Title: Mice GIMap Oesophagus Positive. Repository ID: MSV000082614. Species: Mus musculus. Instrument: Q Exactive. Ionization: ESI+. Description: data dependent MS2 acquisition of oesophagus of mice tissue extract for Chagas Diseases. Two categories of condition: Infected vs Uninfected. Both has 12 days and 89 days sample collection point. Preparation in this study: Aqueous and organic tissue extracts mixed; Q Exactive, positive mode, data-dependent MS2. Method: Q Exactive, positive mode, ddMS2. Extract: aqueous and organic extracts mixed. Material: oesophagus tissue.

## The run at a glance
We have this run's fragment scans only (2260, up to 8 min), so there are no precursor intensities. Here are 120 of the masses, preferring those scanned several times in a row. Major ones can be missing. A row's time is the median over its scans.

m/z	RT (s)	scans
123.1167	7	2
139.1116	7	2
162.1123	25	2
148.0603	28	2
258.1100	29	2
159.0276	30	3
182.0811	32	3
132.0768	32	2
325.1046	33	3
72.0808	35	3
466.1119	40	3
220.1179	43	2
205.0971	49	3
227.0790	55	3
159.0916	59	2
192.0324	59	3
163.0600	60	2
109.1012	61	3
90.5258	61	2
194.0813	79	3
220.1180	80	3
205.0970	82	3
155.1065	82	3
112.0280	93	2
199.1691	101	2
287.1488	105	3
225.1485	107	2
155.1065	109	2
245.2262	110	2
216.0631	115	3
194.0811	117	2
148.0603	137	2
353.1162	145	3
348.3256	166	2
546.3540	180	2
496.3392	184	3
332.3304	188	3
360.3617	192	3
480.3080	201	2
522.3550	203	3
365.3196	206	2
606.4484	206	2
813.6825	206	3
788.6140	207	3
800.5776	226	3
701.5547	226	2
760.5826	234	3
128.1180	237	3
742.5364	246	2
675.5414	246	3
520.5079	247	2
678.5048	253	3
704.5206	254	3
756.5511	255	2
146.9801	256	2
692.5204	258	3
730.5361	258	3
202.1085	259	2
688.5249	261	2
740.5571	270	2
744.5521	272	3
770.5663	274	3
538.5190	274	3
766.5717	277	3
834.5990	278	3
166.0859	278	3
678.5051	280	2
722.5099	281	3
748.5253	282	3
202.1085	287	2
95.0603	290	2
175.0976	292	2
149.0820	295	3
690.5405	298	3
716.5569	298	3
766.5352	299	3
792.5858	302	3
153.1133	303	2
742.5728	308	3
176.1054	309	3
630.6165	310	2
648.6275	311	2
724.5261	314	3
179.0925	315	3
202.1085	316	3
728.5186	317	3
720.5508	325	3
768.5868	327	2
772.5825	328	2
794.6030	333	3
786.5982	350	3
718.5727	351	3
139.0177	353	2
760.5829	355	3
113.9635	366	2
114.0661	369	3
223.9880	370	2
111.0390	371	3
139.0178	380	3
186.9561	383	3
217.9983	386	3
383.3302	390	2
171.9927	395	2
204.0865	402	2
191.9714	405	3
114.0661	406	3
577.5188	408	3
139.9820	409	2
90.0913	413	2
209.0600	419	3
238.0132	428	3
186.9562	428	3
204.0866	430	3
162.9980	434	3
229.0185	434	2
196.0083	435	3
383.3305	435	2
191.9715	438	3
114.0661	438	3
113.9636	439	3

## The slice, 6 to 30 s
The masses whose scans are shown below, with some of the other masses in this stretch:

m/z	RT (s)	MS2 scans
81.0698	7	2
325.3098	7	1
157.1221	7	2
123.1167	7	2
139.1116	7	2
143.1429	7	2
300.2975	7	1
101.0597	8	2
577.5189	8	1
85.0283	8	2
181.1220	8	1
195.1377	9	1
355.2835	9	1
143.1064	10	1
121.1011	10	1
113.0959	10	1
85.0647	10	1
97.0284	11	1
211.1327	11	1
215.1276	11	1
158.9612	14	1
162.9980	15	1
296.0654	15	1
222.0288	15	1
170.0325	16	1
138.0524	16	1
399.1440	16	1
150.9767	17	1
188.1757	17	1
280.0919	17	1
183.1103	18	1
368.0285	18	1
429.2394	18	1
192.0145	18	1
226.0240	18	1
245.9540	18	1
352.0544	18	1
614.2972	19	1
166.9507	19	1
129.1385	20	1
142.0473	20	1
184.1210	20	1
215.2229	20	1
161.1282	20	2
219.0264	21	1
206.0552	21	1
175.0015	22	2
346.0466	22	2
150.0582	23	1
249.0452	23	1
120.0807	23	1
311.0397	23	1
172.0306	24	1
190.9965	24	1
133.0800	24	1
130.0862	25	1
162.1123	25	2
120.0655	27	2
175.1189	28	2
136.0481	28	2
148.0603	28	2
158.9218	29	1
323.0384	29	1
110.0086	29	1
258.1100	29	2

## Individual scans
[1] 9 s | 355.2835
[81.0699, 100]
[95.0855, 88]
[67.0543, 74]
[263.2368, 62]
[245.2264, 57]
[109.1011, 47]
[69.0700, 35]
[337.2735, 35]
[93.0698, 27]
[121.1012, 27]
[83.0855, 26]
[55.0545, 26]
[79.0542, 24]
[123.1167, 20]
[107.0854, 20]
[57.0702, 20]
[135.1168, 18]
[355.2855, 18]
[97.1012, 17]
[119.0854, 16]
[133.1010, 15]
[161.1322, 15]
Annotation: Ion C21H39O4+, likely [M+H]+ of C21H38O4; structure open. Confidence 0.97.
Assigned peaks:
55.0545 = C4H7+
57.0702 = C4H9+
67.0543 = C5H7+
69.0700 = C5H9+
79.0542 = C6H7+
81.0699 = C6H9+
83.0855 = C6H11+
93.0698 = C7H9+
95.0855 = C7H11+
97.1012 = C7H13+
107.0854 = C8H11+
109.1011 = C8H13+
119.0854 = C9H11+
121.1012 = C9H13+
123.1167 = C9H15+
133.1010 = C10H13+
135.1168 = C10H15+
161.1322 = C12H17+
245.2264 = C18H29+
263.2368 = C18H31O+ (C3H8O3 lost)
337.2735 = C21H37O3+ (H2O lost)
355.2855 = precursor

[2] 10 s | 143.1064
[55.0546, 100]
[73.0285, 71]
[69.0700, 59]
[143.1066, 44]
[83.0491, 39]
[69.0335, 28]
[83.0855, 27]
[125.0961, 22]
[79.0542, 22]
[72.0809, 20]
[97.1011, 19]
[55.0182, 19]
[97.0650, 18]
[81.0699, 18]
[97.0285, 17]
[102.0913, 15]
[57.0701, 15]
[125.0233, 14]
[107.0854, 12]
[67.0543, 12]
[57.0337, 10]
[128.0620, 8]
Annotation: Ion C8H15O2+, likely [M+H]+ of C8H14O2; structure open. Confidence 0.73. Likely class: Lactones.
Assigned peaks:
55.0182 = C3H3O+ (C5H12O lost)
55.0546 = C4H7+ (C4H8O2 lost)
57.0337 = C3H5O+ (C5H10O lost)
57.0701 = C4H9+ (C4H6O2 lost)
67.0543 = C5H7+ (C3H8O2 lost)
69.0335 = C4H5O+ (C4H10O lost)
69.0700 = C5H9+ (C3H6O2 lost)
73.0285 = C3H5O2+ (C5H10 lost)
79.0542 = C6H7+
81.0699 = C6H9+ (C2H6O2 lost)
83.0491 = C5H7O+ (C3H8O lost)
83.0855 = C6H11+ (C2H4O2 lost)
97.0650 = C6H9O+ (C2H6O lost)
97.1011 = C7H13+ (CH2O2 lost)
107.0854 = C8H11+ (2 H2O lost)
125.0961 = C8H13O+ (H2O lost)
143.1066 = precursor
Possible structures for C8H14O2 [M+H]+ (probability):
gamma-Octanolactone, CCCCC1CCC(=O)O1 0.21
CCCC1CCCC(=O)O1 0.15
5-butan-2-yloxolan-2-one, CCC(C)C1CCC(=O)O1 0.03
something else 0.61

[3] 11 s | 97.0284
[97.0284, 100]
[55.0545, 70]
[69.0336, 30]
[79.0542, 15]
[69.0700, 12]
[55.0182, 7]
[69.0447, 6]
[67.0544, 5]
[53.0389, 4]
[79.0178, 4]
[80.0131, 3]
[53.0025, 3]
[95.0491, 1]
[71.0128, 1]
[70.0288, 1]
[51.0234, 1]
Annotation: Ion C5H5O2+, likely [M+H]+ of C5H4O2; structure open.

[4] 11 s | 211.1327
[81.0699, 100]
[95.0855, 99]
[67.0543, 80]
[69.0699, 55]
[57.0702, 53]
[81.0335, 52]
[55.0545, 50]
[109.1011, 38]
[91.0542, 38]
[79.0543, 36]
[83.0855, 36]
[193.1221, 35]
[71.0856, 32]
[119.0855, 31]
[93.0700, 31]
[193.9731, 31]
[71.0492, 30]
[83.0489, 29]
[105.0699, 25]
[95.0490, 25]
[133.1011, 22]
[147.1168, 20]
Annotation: Losses from the precursor: H2O to 193.1221, CH2O2 + H2O to 147.1168. Low-mass fragments fit 147.1168 C11H15+, 133.1011 C10H13+, 119.0855 C9H11+, 109.1011 C8H13+, 105.0699 C8H9+, 95.0855 C7H11+, 95.0490 C6H7O+, 93.0700 C7H9+, 91.0542 C7H7+, 83.0855 C6H11+, 83.0489 C5H7O+, 81.0699 C6H9+, 81.0335 C5H5O+, 79.0543 C6H7+, 71.0856 C5H11+, 71.0492 C4H7O+, 69.0699 C5H9+, 67.0543 C5H7+, 57.0702 C4H9+, 55.0545 C4H7+. Commonly read as 91.0542 (benzyl or tropylium), though other structures fit. No formula scored well. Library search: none.

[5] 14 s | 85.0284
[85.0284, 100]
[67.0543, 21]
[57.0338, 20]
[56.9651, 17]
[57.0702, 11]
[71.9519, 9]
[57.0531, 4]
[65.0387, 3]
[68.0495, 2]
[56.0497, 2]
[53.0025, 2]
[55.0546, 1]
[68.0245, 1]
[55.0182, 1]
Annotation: Ion C4H5O2+, likely [M+H]+ of C4H4O2; structure open.

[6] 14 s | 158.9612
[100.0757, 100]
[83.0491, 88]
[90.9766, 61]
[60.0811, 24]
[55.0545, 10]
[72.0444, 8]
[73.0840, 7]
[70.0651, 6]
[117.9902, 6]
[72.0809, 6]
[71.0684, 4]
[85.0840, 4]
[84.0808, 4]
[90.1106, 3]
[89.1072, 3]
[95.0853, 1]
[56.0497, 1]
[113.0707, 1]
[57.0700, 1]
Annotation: Likely iron adduct ion: FeC3H5NO3+. A better scan would help confirm this. Confidence 0.95.

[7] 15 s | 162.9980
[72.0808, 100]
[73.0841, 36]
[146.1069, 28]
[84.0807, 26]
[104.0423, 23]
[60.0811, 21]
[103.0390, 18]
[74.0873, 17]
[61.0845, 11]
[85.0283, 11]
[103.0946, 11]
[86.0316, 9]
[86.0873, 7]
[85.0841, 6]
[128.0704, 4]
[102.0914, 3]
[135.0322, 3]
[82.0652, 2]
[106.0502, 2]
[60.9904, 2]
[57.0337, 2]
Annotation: No formula scored well. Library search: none.

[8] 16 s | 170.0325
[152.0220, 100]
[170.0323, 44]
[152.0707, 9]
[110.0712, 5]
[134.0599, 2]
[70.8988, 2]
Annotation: Likely Creatine, CN(CC(=O)O)C(=N)N (C4H9N3O2, [M+K]+). Confidence 0.75. Likely class: Carboxylic acids and derivatives. Another ion of the same compound would help confirm this.
Assigned peaks:
152.0220 = C4H7KN3O+ (H2O lost)
170.0323 = precursor

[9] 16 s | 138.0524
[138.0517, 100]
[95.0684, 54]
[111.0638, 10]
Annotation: Best ion formula, uncertain: C5H9NNaO2+. Another ion of the same compound would help confirm this.

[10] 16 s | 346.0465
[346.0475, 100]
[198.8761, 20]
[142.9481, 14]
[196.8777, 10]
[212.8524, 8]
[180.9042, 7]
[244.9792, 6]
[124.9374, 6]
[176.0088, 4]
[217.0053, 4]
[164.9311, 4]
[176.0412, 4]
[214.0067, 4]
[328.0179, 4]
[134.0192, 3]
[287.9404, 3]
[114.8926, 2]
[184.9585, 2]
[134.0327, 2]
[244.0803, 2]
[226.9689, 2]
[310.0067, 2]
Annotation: Likely inorganic or metal-containing ion. Confidence 0.65.

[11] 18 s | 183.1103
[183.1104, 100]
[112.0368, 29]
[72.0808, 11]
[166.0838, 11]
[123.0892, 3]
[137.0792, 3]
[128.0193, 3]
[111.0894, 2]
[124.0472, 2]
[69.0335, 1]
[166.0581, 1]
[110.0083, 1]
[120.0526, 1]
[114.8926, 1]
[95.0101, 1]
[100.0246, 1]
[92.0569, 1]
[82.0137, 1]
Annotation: [M+Na]+ of C7H16N2O2; best candidate, uncertain: Putreanine, NCCCCNCCC(=O)O. Confidence 0.68. Likely class: Carboxylic acids and derivatives.
Assigned peaks:
69.0335 = C4H5O+
72.0808 = C4H10N+
111.0894 = C4H12N2Na+ (C3H4O2 lost)
112.0368 = C3H7NNaO2+ (C4H9N lost)
123.0892 = C5H12N2Na+ (C2H4O2 lost)
166.0838 = C7H13NNaO2+ (NH3 lost)
183.1104 = precursor
Possible structures for C7H16N2O2 [M+Na]+ (probability):
Putreanine, NCCCCNCCC(=O)O 0.68
something else 0.32

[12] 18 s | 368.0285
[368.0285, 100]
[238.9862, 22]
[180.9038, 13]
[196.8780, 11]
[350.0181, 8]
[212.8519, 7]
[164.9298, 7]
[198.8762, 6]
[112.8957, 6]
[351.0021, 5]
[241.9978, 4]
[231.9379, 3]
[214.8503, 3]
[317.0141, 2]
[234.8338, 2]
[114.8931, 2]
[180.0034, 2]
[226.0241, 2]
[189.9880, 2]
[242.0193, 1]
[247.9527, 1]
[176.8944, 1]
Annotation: Likely inorganic or metal-containing ion. Confidence 0.65.

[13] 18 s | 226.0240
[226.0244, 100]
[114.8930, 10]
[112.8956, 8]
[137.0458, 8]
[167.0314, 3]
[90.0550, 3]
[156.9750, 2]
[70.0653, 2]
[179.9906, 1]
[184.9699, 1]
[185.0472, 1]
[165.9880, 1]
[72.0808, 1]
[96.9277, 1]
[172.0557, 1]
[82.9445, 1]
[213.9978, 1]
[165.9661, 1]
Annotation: Low-mass fragments fit 137.0458 C5H5N4O+, 90.0550 C3H8NO2+. No formula scored well. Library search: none.

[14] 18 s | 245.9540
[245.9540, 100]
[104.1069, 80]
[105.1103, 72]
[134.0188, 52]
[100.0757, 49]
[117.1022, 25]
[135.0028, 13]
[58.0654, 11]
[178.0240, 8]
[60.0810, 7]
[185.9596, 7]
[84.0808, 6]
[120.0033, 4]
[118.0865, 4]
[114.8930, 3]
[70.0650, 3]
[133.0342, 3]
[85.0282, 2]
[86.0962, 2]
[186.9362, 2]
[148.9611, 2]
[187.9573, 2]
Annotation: No formula scored well. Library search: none.

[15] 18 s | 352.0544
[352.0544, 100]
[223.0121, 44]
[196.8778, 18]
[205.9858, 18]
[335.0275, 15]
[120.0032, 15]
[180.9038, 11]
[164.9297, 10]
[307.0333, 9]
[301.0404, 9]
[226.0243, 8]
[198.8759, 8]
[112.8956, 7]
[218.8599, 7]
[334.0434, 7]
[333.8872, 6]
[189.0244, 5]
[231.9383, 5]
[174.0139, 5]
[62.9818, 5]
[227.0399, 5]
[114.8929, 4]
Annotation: Losses from the precursor: NH3 to 335.0275, H2O to 334.0434, CH3NO to 307.0333, C5H7NO3 to 223.0121. No formula scored well. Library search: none.

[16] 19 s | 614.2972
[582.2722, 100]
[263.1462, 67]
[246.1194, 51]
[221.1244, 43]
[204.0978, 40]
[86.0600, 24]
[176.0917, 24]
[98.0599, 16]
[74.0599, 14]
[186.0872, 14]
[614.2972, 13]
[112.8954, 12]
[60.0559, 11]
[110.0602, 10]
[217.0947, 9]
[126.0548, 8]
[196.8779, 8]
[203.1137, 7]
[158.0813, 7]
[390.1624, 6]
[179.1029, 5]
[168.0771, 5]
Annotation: Losses from the precursor: CH4O to 582.2722. Low-mass fragments fit 158.0813 C7H12NO3+, 126.0548 C6H8NO2+, 110.0602 C6H8NO+, 98.0599 C5H8NO+, 86.0600 C4H8NO+, 74.0599 C3H8NO+. No formula scored well. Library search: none.

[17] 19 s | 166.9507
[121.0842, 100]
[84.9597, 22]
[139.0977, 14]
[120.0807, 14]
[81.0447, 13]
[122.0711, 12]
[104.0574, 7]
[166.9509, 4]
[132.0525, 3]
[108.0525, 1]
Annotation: No formula scored well. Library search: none.

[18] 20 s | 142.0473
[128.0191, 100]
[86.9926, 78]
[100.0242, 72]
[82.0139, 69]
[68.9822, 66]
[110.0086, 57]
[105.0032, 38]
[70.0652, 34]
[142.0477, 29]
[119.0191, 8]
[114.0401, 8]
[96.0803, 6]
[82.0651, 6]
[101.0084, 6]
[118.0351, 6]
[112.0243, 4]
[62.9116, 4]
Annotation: Ion formula C4H9NNaO3+; adduct and structure open. Another ion of the same compound would help confirm this. Some main peaks are unassigned, so the spectrum may be mixed.

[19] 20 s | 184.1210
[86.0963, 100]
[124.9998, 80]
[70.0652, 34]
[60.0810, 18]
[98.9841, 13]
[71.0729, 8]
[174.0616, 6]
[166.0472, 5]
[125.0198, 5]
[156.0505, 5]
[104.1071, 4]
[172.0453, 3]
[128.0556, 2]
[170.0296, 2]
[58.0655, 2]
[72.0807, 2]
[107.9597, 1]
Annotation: Likely spermidine, NCCCCNCCCN (C7H19N3, [M+K]+). Confidence 0.76. Likely class: Organonitrogen compounds. Another ion of the same compound would help confirm this.
Assigned peaks:
60.0810 = C3H10N+
70.0652 = C4H8N+
86.0963 = C5H12N+ (C2H7KN2 lost)

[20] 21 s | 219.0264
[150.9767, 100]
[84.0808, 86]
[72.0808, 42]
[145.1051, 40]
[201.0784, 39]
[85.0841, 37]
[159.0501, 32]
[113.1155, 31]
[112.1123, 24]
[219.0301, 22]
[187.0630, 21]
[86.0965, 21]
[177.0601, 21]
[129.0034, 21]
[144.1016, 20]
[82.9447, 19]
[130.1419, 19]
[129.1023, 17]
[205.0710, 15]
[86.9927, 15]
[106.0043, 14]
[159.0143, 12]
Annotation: No formula scored well. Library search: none.

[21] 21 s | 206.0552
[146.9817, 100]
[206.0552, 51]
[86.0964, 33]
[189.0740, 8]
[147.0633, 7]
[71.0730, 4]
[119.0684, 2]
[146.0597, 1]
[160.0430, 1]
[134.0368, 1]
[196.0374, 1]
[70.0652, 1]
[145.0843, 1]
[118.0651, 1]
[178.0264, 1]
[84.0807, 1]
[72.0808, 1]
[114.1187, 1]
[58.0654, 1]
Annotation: Likely Phosphocholine, C[N+](C)(C)CCOP(=O)([O-])O (C5H14NO4P, [M+Na]+). Confidence 0.87. Likely class: Organic phosphoric acids and derivatives.
Assigned peaks:
86.0964 = C5H12N+
146.9817 = C2H5NaO4P+ (C3H9N lost)
206.0552 = precursor
Possible structures for C5H14NO4P [M+Na]+ (probability):
Phosphocholine, C[N+](C)(C)CCOP(=O)([O-])O 0.87
something else 0.13

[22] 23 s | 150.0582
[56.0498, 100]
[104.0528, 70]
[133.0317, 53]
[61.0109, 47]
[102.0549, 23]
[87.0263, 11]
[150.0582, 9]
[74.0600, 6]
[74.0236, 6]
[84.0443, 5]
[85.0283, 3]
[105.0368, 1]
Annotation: [M+H]+, C5H11NO2S, C(CC(N)C(=O)O)SC, Methionine [level 2]. Belongs to Organic acids and derivatives > Carboxylic acids and derivatives.
Assigned peaks:
56.0498 = C3H6N+ (C2H6O2S lost)
61.0109 = C2H5S+ (C3H7NO2 lost)
74.0236 = C2H4NO2+ (C3H8S lost)
74.0600 = C3H8NO+ (C2H4OS lost)
84.0443 = C4H6NO+
85.0283 = C4H5O2+
87.0263 = C4H7S+ (CH5NO2 lost)
102.0549 = C4H8NO2+ (CH4S lost)
104.0528 = C4H10NS+ (CH2O2 lost)
105.0368 = C4H9OS+ (CH3NO lost)
133.0317 = C5H9O2S+ (NH3 lost)
150.0582 = precursor

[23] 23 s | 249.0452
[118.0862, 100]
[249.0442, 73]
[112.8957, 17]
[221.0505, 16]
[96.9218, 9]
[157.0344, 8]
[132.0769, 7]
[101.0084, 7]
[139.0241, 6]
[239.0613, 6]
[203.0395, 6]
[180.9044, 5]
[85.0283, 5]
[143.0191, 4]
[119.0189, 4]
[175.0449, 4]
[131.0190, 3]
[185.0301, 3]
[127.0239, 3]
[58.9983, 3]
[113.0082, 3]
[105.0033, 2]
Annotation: Losses from the precursor: CO to 221.0505. No formula scored well. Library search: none.

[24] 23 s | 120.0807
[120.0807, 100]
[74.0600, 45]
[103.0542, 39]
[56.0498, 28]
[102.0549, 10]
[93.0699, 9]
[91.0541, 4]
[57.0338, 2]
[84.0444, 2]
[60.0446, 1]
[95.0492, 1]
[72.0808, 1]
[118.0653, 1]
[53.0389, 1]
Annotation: Ion formula C8H10N+; adduct and structure open. Confidence 1.00.
Assigned peaks:
56.0498 = C3H6N+ (C5H4 lost)
91.0541 = C7H7+ (CH3N lost)
93.0699 = C7H9+ (HCN lost)
103.0542 = C8H7+ (NH3 lost)
120.0807 = precursor

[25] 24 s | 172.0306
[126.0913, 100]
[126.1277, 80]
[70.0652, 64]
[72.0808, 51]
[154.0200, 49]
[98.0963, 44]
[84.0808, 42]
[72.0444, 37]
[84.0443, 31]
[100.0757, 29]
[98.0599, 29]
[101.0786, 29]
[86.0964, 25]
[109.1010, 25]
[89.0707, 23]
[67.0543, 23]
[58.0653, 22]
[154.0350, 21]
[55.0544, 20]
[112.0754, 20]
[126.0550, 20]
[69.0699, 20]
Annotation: Losses from the precursor: H2O to 154.0200. Low-mass fragments fit 126.0550 C6H8NO2+, 98.0599 C5H8NO+. No formula scored well. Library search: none.

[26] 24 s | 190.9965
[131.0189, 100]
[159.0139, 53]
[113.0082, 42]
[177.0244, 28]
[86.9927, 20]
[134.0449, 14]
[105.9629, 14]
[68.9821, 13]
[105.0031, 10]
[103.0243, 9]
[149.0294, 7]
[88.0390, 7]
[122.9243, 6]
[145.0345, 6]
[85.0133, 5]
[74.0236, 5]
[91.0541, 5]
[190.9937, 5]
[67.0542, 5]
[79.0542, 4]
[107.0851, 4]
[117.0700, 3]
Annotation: Low-mass fragments fit 74.0236 C2H4NO2+. No formula scored well. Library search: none.

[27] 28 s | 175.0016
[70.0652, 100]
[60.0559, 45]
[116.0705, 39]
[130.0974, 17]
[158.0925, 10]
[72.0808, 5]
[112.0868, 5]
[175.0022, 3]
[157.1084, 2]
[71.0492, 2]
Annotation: No formula scored well. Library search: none.

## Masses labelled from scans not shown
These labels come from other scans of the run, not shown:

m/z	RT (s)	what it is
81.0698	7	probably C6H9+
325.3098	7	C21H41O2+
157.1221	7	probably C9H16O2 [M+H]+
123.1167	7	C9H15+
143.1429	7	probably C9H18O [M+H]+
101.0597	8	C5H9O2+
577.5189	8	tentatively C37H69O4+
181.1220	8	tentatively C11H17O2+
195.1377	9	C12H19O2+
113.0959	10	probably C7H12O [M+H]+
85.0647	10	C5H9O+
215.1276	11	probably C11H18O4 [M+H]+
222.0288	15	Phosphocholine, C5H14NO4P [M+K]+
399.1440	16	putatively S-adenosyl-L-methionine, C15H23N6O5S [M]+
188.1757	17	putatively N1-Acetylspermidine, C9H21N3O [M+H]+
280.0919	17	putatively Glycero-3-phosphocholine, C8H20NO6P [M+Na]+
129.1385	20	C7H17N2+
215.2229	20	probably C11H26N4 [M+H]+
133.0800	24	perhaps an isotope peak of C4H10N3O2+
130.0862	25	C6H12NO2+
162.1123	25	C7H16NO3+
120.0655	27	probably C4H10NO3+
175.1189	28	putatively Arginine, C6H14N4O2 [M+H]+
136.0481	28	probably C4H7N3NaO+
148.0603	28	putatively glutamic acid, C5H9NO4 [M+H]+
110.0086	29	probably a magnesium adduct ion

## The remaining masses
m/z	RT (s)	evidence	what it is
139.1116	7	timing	probably [M+H-H2O]+ of the molecule that gives 157.1221 (C9H16O2)
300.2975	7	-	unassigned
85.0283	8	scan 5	probably C4H4O2 [M+H]+
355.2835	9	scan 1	probably C21H38O4 [M+H]+
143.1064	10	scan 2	probably C8H14O2 [M+H]+
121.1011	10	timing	probably [M+H-2H2O]+ of the molecule that gives 157.1221 (C9H16O2)
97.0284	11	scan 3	probably C5H4O2 [M+H]+
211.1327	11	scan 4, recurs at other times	unassigned (perhaps background, or a peak's tail)
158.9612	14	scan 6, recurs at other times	probably an iron adduct ion (perhaps background, or a peak's tail)
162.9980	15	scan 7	unassigned
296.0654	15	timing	probably [M+K]+ of the molecule that gives 280.0919 (putatively Glycero-3-phosphocholine)
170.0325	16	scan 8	likely Creatine, C4H9N3O2 [M+K]+
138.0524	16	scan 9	tentatively C5H9NNaO2+
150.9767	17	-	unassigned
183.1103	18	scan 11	tentatively Putreanine, C7H16N2O2 [M+Na]+
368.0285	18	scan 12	probably an inorganic or metal-containing ion
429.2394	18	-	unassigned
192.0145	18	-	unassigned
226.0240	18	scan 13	unassigned
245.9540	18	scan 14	unassigned
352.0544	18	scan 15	unassigned
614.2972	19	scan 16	unassigned
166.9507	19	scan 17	unassigned
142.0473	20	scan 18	probably C4H9NNaO3+ (the spectrum may be mixed)
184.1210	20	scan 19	likely spermidine, C7H19N3 [M+K]+
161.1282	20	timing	probably [M+H]+ of the molecule that gives 183.1103 (tentatively Putreanine)
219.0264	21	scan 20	unassigned
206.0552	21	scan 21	likely Phosphocholine, C5H14NO4P [M+Na]+
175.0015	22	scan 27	unassigned
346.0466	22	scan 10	probably an inorganic or metal-containing ion
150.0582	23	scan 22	putatively Methionine, C5H11NO2S [M+H]+
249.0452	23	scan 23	unassigned
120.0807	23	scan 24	C8H10N+
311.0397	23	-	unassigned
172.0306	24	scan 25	unassigned
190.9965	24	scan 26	unassigned
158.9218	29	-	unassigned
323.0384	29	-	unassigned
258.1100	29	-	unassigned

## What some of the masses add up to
- At 7 s, 3 masses probably come from one molecule, C9H16O2: 157.1221 [M+H]+, 139.1116 [M+H-H2O]+ and 121.1011 [M+H-2H2O]+.
- At 17 s, 2 masses probably come from one molecule, putatively Glycero-3-phosphocholine (C8H20NO6P): 280.0919 [M+Na]+ and 296.0654 [M+K]+.
- At 18 s, 2 masses probably come from one molecule, tentatively Putreanine (C7H16N2O2): 183.1103 [M+Na]+ and 161.1282 [M+H]+.